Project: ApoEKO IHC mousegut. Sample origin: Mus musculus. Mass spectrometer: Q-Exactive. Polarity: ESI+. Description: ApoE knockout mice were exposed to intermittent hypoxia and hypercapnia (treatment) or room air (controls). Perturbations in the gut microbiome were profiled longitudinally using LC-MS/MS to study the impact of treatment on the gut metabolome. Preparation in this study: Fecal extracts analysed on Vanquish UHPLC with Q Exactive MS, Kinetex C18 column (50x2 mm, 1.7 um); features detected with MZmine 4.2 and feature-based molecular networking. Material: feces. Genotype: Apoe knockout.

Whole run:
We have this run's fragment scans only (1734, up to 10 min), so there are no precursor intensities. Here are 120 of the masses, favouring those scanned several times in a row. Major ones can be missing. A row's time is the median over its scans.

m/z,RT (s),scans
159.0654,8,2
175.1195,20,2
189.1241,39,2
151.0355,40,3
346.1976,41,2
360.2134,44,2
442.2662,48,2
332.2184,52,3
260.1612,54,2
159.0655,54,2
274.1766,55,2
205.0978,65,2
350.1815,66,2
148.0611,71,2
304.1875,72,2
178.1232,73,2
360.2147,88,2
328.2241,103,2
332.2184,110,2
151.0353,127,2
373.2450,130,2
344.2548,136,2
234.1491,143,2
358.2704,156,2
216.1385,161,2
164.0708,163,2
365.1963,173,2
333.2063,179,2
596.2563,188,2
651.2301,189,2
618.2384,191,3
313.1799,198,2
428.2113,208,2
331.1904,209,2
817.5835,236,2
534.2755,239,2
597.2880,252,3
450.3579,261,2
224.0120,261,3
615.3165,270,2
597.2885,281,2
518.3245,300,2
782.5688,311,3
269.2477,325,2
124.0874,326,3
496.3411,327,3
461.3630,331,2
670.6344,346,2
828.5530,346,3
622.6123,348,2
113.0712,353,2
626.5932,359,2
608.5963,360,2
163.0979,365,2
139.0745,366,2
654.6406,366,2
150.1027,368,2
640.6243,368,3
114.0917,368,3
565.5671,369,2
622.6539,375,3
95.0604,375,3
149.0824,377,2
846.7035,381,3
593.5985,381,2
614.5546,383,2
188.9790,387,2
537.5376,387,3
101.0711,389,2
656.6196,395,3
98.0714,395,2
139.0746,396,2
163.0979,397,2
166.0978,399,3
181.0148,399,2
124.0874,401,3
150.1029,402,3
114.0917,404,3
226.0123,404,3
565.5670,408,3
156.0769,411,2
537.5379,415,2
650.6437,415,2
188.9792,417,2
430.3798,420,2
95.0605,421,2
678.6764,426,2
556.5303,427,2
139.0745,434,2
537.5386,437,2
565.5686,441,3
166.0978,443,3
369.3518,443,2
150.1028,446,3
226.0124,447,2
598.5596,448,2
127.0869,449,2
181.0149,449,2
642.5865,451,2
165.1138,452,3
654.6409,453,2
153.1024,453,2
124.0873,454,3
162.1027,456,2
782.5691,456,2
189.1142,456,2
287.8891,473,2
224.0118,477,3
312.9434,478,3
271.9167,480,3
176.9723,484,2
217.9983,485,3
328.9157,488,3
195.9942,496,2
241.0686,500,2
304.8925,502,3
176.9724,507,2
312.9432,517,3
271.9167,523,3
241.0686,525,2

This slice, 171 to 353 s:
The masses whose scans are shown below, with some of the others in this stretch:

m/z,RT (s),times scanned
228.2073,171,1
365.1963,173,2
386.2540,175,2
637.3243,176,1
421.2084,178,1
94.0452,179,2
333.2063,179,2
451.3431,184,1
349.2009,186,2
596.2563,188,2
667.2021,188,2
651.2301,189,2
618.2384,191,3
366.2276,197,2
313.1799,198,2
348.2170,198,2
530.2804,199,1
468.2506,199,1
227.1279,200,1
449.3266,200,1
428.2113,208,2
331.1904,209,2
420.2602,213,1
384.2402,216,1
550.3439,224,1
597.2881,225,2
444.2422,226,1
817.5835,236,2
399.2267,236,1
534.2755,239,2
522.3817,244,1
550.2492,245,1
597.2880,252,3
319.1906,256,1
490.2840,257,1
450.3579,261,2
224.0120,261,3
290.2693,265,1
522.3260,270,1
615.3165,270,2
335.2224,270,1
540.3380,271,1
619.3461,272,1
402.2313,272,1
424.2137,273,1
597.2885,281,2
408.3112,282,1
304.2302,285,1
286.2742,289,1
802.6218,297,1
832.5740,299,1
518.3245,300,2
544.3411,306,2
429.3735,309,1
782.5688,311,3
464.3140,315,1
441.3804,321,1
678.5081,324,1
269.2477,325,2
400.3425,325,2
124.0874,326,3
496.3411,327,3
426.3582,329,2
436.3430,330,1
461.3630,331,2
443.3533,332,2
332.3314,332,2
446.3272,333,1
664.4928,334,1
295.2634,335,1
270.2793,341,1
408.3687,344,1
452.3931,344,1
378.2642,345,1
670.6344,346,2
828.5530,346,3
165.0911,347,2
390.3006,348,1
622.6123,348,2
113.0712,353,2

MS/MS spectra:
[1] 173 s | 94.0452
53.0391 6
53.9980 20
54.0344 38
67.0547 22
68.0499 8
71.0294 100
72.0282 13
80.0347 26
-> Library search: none. No confident formula.

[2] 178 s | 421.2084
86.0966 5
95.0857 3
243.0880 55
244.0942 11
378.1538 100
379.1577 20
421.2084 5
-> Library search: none. Candidate ion formulas, none certain: C20H29N4O6+, score 0.17.

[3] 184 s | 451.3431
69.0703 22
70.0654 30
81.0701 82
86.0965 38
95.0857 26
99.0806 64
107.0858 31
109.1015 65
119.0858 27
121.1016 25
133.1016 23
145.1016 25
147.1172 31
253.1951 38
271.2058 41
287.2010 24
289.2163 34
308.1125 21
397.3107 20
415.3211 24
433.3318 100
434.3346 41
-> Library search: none. No confident formula. Losses from the precursor: 3 H2O to 397.3107. By mass alone: 147.1172 C11H15+, 109.1015 C8H13+, 99.0806 C6H11O+, 86.0965 C5H12N+, 81.0701 C6H9+. Possible markers: 86.0965 (leucine or isoleucine immonium).

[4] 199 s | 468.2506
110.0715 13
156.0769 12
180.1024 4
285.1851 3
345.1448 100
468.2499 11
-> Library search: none. Candidate ion formulas, none certain: C26H34N3O5+, score 0.51. If right, neutral C26H33N3O5, [M+H]+. Assuming C26H34N3O5+: peaks explained: 345.1448 C18H21N2O5+, 180.1024 C10H14NO2+, 156.0769 C6H10N3O2+, 110.0715 C5H8N3+.

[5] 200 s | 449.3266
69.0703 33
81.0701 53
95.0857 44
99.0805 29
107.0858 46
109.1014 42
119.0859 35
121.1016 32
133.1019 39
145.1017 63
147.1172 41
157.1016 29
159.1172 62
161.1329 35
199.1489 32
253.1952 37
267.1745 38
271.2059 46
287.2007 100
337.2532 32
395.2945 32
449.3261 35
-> Ion formula C27H45O5+; adduct and structure open. This scan alone may not settle the call. Estimated probability 0.98.

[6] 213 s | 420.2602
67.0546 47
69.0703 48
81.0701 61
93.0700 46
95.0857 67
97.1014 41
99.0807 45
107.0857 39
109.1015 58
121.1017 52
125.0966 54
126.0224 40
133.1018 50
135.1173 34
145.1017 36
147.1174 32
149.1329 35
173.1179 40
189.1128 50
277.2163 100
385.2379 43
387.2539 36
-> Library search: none. Candidate ion formulas, none certain: C20H38NO8+, score 0.61; C21H42NO3S2+, score 0.09. If right, neutral C20H34O8, [M+NH4]+. Assuming C20H38NO8+: peaks explained: 277.2163 C18H29O2+, 109.1015 C8H13+, 95.0857 C7H11+, 81.0701 C6H9+.

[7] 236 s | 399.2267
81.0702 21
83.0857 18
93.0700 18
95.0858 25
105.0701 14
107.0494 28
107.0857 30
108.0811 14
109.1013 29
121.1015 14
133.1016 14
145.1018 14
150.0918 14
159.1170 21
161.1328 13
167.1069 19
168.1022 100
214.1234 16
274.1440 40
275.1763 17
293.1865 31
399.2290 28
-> Fragment formulas: 293.1865 C16H25N2O3+, 274.1440 C16H20NO3+, 168.1022 C9H14NO2+, 109.1013 C8H13+, 107.0857 C8H11+, 107.0494 C7H7O+. Likely formula C23H30N2O4 ([M+H]+, ion C23H31N2O4+). Estimated probability 0.72.

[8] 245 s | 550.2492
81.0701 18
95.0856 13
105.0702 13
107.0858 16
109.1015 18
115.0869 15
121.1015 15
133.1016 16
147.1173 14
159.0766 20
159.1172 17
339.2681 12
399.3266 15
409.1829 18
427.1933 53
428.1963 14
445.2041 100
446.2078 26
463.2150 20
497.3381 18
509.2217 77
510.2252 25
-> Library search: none. No confident formula. By mass alone: 159.1172 C12H15+, 159.0766 C6H11N2O3+, 109.1015 C8H13+, 107.0858 C8H11+, 81.0701 C6H9+.

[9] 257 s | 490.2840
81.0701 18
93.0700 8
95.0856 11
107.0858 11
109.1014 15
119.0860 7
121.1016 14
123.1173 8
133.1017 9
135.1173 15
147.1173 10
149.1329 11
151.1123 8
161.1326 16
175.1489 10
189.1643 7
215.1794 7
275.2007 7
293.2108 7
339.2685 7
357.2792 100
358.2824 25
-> Ion formula C24H44NO7S+; adduct and structure open. Estimated probability 0.90.

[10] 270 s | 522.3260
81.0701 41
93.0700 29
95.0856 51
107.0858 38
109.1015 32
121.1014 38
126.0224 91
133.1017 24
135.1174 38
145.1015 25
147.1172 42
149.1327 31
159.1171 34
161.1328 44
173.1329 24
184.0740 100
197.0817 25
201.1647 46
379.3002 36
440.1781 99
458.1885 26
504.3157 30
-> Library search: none. No confident formula. Losses from the precursor: H2O to 504.3157. By mass alone: 161.1328 C12H17+, 147.1172 C11H15+, 107.0858 C8H11+, 95.0856 C7H11+, 81.0701 C6H9+.

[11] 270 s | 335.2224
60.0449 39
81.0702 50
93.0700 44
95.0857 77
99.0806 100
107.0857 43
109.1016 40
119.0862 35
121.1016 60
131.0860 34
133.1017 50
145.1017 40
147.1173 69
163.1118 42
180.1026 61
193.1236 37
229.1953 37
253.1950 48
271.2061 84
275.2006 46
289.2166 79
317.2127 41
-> Assigned product ions: 289.2166 C19H29O2+, 271.2061 C19H27O+, 147.1173 C11H15+, 121.1016 C9H13+, 99.0806 C6H11O+, 95.0857 C7H11+. Likely formula C20H30O4 ([M+H]+, ion C20H31O4+). Estimated probability 0.90.
Possible structures for C20H30O4 [M+H]+ (probability): Agathic acid, C=C1CCC2C(C)(C(=O)O)CCCC2(C)C1CCC(C)=CC(=O)O (0.08); C=CC1(C)CC(O)C2(CCC3C(C)(C(=O)O)CCCC3(C)C2=O)C1 (0.08); CC1(C(=O)O)CCCC2(C)C3CCC4CC3(CCC12)CC4C(=O)O (0.07); none of these (0.77)

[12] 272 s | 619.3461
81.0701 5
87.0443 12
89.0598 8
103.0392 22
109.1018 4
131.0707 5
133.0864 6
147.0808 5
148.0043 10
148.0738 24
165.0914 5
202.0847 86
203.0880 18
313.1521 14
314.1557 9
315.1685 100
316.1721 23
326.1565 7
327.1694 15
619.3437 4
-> [M+Na]+ of C33H48N4O6, probably Stercobilinogen, CCC1C(=O)NC(Cc2[nH]c(Cc3[nH]c(CC4NC(=O)C(C)C4CC)c(C)c3CCC(=O)O)c(CCC(=O)O)c2C)C1C. This scan alone may not settle the call. Estimated probability 0.70.
Possible structures for C33H48N4O6 [M+Na]+ (probability): Stercobilinogen, CCC1C(=O)NC(Cc2[nH]c(Cc3[nH]c(CC4NC(=O)C(C)C4CC)c(C)c3CCC(=O)O)c(CCC(=O)O)c2C)C1C (0.70); none of these (0.30)

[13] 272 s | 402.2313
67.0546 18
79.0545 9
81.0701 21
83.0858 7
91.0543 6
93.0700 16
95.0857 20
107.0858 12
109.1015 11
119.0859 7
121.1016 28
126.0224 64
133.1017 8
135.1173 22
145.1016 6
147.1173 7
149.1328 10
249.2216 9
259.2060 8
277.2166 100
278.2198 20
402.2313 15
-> Assigned product ions: 277.2166 C18H29O2+, 135.1173 C10H15+, 126.0224 C2H8NO3S+, 121.1016 C9H13+. Tentatively the lipid FA 18:3;O amide of taurine (C20H35NO5S, [M+H]+). Estimated probability 0.62.

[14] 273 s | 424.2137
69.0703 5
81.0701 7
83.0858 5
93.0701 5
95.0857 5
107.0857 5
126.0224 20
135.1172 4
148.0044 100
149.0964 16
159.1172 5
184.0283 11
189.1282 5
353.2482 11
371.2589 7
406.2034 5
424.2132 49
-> Appears at about the same time as scan 13, and together they fit one molecule, C20H35NO5S, as [M+H]+ there and [M+Na]+ here. So this ion is probably C20H35NNaO5S+.

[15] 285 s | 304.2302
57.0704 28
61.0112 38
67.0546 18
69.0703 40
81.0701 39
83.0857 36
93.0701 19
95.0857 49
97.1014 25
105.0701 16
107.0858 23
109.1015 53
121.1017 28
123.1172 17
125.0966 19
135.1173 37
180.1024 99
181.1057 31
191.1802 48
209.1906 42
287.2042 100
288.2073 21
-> Ion formula probably C16H34NO2S+. This scan alone may not settle the call. Estimated probability 0.88.

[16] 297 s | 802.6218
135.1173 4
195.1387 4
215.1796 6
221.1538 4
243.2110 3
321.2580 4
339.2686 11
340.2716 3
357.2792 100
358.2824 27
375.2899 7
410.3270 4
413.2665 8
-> Ion formula probably C48H84NO8+. This ion alone may not settle the call. Estimated probability 0.82.

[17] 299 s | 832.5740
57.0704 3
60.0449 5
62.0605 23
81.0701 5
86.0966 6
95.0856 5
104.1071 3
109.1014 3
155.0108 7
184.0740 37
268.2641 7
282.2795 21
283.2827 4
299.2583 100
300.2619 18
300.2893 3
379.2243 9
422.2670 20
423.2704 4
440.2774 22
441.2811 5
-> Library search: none. No confident formula. By mass alone: 95.0856 C7H11+, 86.0966 C5H12N+, 62.0605 C2H8NO+.

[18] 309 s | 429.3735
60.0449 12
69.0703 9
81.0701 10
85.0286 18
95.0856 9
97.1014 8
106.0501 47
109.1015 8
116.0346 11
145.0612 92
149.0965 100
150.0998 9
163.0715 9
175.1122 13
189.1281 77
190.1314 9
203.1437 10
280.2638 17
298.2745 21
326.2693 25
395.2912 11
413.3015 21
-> Ion formula C29H49O2+; adduct and structure open. This scan alone may not settle the call. Much of the strong signal is not assigned to this ion.

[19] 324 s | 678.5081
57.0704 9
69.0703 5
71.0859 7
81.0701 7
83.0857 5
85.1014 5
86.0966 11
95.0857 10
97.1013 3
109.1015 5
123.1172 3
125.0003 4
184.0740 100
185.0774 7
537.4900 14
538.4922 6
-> Fragment formulas: 537.4900 C34H65O4+, 184.0740 C5H15NO4P+, 95.0857 C7H11+, 86.0966 C5H12N+. Ion formula C36H73NO8P+; adduct and structure open. Estimated probability 1.00. Class: Glycerophospholipids.

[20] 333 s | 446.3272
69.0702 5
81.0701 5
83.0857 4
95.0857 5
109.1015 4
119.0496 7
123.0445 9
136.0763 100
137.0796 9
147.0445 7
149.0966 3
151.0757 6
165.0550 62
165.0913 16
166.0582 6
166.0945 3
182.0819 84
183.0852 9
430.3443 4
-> Fragment formulas: 182.0819 C9H12NO3+, 165.0913 C10H13O2+, 165.0550 C9H9O3+, 136.0763 C8H10NO+, 123.0445 C7H7O2+, 119.0496 C8H7O+. Ion formula C27H44NO4+; adduct and structure open. Estimated probability 1.00.

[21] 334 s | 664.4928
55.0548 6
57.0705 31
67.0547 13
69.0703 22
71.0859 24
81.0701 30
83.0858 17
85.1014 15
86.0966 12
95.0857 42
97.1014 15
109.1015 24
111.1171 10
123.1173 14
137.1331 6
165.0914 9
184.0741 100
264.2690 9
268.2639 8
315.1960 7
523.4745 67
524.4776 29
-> Assigned ions: 523.4745 C33H63O4+, 184.0741 C5H15NO4P+. Ion formula C35H71NO8P+; adduct and structure open. Estimated probability 0.99.

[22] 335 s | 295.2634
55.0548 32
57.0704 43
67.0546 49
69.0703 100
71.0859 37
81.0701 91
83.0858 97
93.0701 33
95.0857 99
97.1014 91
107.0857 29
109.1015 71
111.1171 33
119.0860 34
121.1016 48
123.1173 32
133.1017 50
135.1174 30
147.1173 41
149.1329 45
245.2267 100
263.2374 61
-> Peaks explained: 245.2267 C18H29+, 69.0703 C5H9+. Ion formula C19H35O2+; adduct and structure open. Estimated probability 1.00.

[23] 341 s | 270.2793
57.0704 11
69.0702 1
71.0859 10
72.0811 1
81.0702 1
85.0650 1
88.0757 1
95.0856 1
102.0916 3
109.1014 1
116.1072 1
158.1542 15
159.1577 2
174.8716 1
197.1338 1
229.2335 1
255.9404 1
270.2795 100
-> Assigned ions: 158.1542 C9H20NO+, 71.0859 C5H11+, 57.0704 C4H9+. Likely formula C17H35NO ([M+H]+, ion C17H36NO+). Estimated probability 0.95.
Possible structures for C17H35NO [M+H]+ (probability): N,N-bis(2-ethylhexyl)formamide, CCCCC(CC)CN(C=O)CC(CC)CCCC (0.28); N,N-dioctylformamide, CCCCCCCCN(C=O)CCCCCCCC (0.06); N-octylnonanamide, CCCCCCCCNC(=O)CCCCCCCC (0.04); none of these (0.62)

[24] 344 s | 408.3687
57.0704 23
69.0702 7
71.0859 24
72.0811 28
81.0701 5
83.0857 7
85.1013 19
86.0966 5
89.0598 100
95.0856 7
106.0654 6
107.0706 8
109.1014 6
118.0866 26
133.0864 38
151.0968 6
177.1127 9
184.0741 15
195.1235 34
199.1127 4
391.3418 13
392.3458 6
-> Assigned ions: 195.1235 C8H19O5+, 71.0859 C5H11+. Ion formula C22H50NO5+; adduct and structure open. Estimated probability 0.96.

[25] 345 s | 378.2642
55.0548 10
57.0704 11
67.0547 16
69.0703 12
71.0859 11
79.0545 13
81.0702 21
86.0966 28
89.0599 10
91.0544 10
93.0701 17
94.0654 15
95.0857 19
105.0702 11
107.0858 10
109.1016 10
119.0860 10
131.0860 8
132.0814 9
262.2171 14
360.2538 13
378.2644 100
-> Fragments: 95.0857 C7H11+, 86.0966 C5H12N+, 81.0702 C6H9+. Ion formula C22H36NO4+; adduct and structure open. Estimated probability 0.99.

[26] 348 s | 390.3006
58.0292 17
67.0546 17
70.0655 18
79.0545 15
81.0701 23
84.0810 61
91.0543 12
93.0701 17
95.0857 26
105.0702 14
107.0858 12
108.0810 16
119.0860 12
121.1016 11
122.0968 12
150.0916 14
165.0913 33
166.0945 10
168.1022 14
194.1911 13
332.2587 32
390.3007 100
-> Peaks explained: 332.2587 C21H34NO2+, 165.0913 C10H13O2+, 84.0810 C5H10N+. Ion formula C24H40NO3+; adduct and structure open. Estimated probability 0.95.

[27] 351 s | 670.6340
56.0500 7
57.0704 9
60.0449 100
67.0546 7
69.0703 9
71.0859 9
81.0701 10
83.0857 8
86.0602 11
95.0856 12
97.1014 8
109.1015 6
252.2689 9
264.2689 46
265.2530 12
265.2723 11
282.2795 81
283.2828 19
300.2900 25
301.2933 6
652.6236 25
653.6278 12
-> Assigned product ions: 282.2795 C18H36NO+, 264.2689 C18H34N+, 60.0449 C2H6NO+. Ion formula C41H84NO5+; adduct and structure open. Estimated probability 0.99.

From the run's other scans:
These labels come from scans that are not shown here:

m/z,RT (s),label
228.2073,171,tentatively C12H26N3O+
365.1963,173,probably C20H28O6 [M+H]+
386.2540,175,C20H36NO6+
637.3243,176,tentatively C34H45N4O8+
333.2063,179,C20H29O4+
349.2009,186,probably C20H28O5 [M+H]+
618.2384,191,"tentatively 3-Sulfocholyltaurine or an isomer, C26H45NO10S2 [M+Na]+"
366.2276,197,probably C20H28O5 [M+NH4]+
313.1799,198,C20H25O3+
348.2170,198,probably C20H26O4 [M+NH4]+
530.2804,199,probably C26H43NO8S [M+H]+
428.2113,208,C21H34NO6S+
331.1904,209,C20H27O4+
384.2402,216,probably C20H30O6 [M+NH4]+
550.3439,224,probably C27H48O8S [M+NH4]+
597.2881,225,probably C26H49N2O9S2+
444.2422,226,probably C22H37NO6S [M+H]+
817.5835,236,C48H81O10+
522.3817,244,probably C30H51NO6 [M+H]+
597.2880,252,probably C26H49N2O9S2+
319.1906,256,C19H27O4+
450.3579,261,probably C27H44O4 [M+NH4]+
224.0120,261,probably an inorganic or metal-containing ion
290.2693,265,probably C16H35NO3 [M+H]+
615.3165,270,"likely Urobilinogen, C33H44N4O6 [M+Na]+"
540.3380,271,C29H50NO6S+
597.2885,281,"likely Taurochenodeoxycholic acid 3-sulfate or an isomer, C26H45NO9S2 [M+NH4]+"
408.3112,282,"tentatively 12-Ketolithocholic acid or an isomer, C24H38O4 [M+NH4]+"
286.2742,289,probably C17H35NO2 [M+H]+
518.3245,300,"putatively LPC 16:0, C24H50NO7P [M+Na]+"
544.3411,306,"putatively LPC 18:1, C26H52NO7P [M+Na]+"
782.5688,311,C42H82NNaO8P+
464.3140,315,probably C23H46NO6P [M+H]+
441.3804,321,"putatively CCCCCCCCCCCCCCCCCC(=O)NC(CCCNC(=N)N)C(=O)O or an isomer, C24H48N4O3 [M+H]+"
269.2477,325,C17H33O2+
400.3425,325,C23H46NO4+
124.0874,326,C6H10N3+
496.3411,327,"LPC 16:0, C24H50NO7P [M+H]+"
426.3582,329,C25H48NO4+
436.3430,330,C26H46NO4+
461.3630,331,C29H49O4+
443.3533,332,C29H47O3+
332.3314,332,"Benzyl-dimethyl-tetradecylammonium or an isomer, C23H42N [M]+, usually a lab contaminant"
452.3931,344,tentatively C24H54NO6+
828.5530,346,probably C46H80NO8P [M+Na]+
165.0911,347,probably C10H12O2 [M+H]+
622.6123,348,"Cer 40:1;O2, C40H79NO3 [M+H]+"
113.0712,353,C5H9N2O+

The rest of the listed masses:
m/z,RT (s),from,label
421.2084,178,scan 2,unassigned
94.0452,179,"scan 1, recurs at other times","unassigned (perhaps background, or a peak's tail)"
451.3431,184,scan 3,unassigned
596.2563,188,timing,probably [M+H]+ of the molecule that gives 618.2384 (tentatively 3-Sulfocholyltaurine or an isomer)
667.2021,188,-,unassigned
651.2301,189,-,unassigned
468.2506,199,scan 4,unassigned
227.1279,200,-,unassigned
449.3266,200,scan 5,probably C27H45O5+
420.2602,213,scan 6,unassigned
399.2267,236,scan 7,probably C23H30N2O4 [M+H]+
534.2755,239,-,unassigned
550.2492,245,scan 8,unassigned
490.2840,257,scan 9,C24H44NO7S+
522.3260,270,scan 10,unassigned
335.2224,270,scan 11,probably C20H30O4 [M+H]+
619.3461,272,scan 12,"likely Stercobilinogen, C33H48N4O6 [M+Na]+"
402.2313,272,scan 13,"tentatively FA 18:3;O amide of taurine, C20H35NO5S [M+H]+"
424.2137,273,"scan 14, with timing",probably [M+Na]+ of the molecule that gives 402.2313 (tentatively FA 18:3;O amide of taurine)
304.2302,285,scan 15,tentatively C16H34NO2S+
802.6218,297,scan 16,tentatively C48H84NO8+
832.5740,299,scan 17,unassigned
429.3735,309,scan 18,probably C29H49O2+ (the spectrum may be mixed)
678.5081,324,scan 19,C36H73NO8P+
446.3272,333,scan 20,C27H44NO4+
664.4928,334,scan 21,C35H71NO8P+
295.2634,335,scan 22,C19H35O2+
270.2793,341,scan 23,probably C17H35NO [M+H]+
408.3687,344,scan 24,C22H50NO5+
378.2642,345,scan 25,C22H36NO4+
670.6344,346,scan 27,C41H84NO5+
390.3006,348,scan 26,C24H40NO3+

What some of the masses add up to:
- At 191 s, 2 masses probably come from one molecule, tentatively 3-Sulfocholyltaurine or an isomer (C26H45NO10S2): 618.2384 [M+Na]+ and 596.2563 [M+H]+.
- At 272 s, 2 masses probably come from one molecule, tentatively FA 18:3;O amide of taurine (C20H35NO5S): 402.2313 [M+H]+ and 424.2137 [M+Na]+.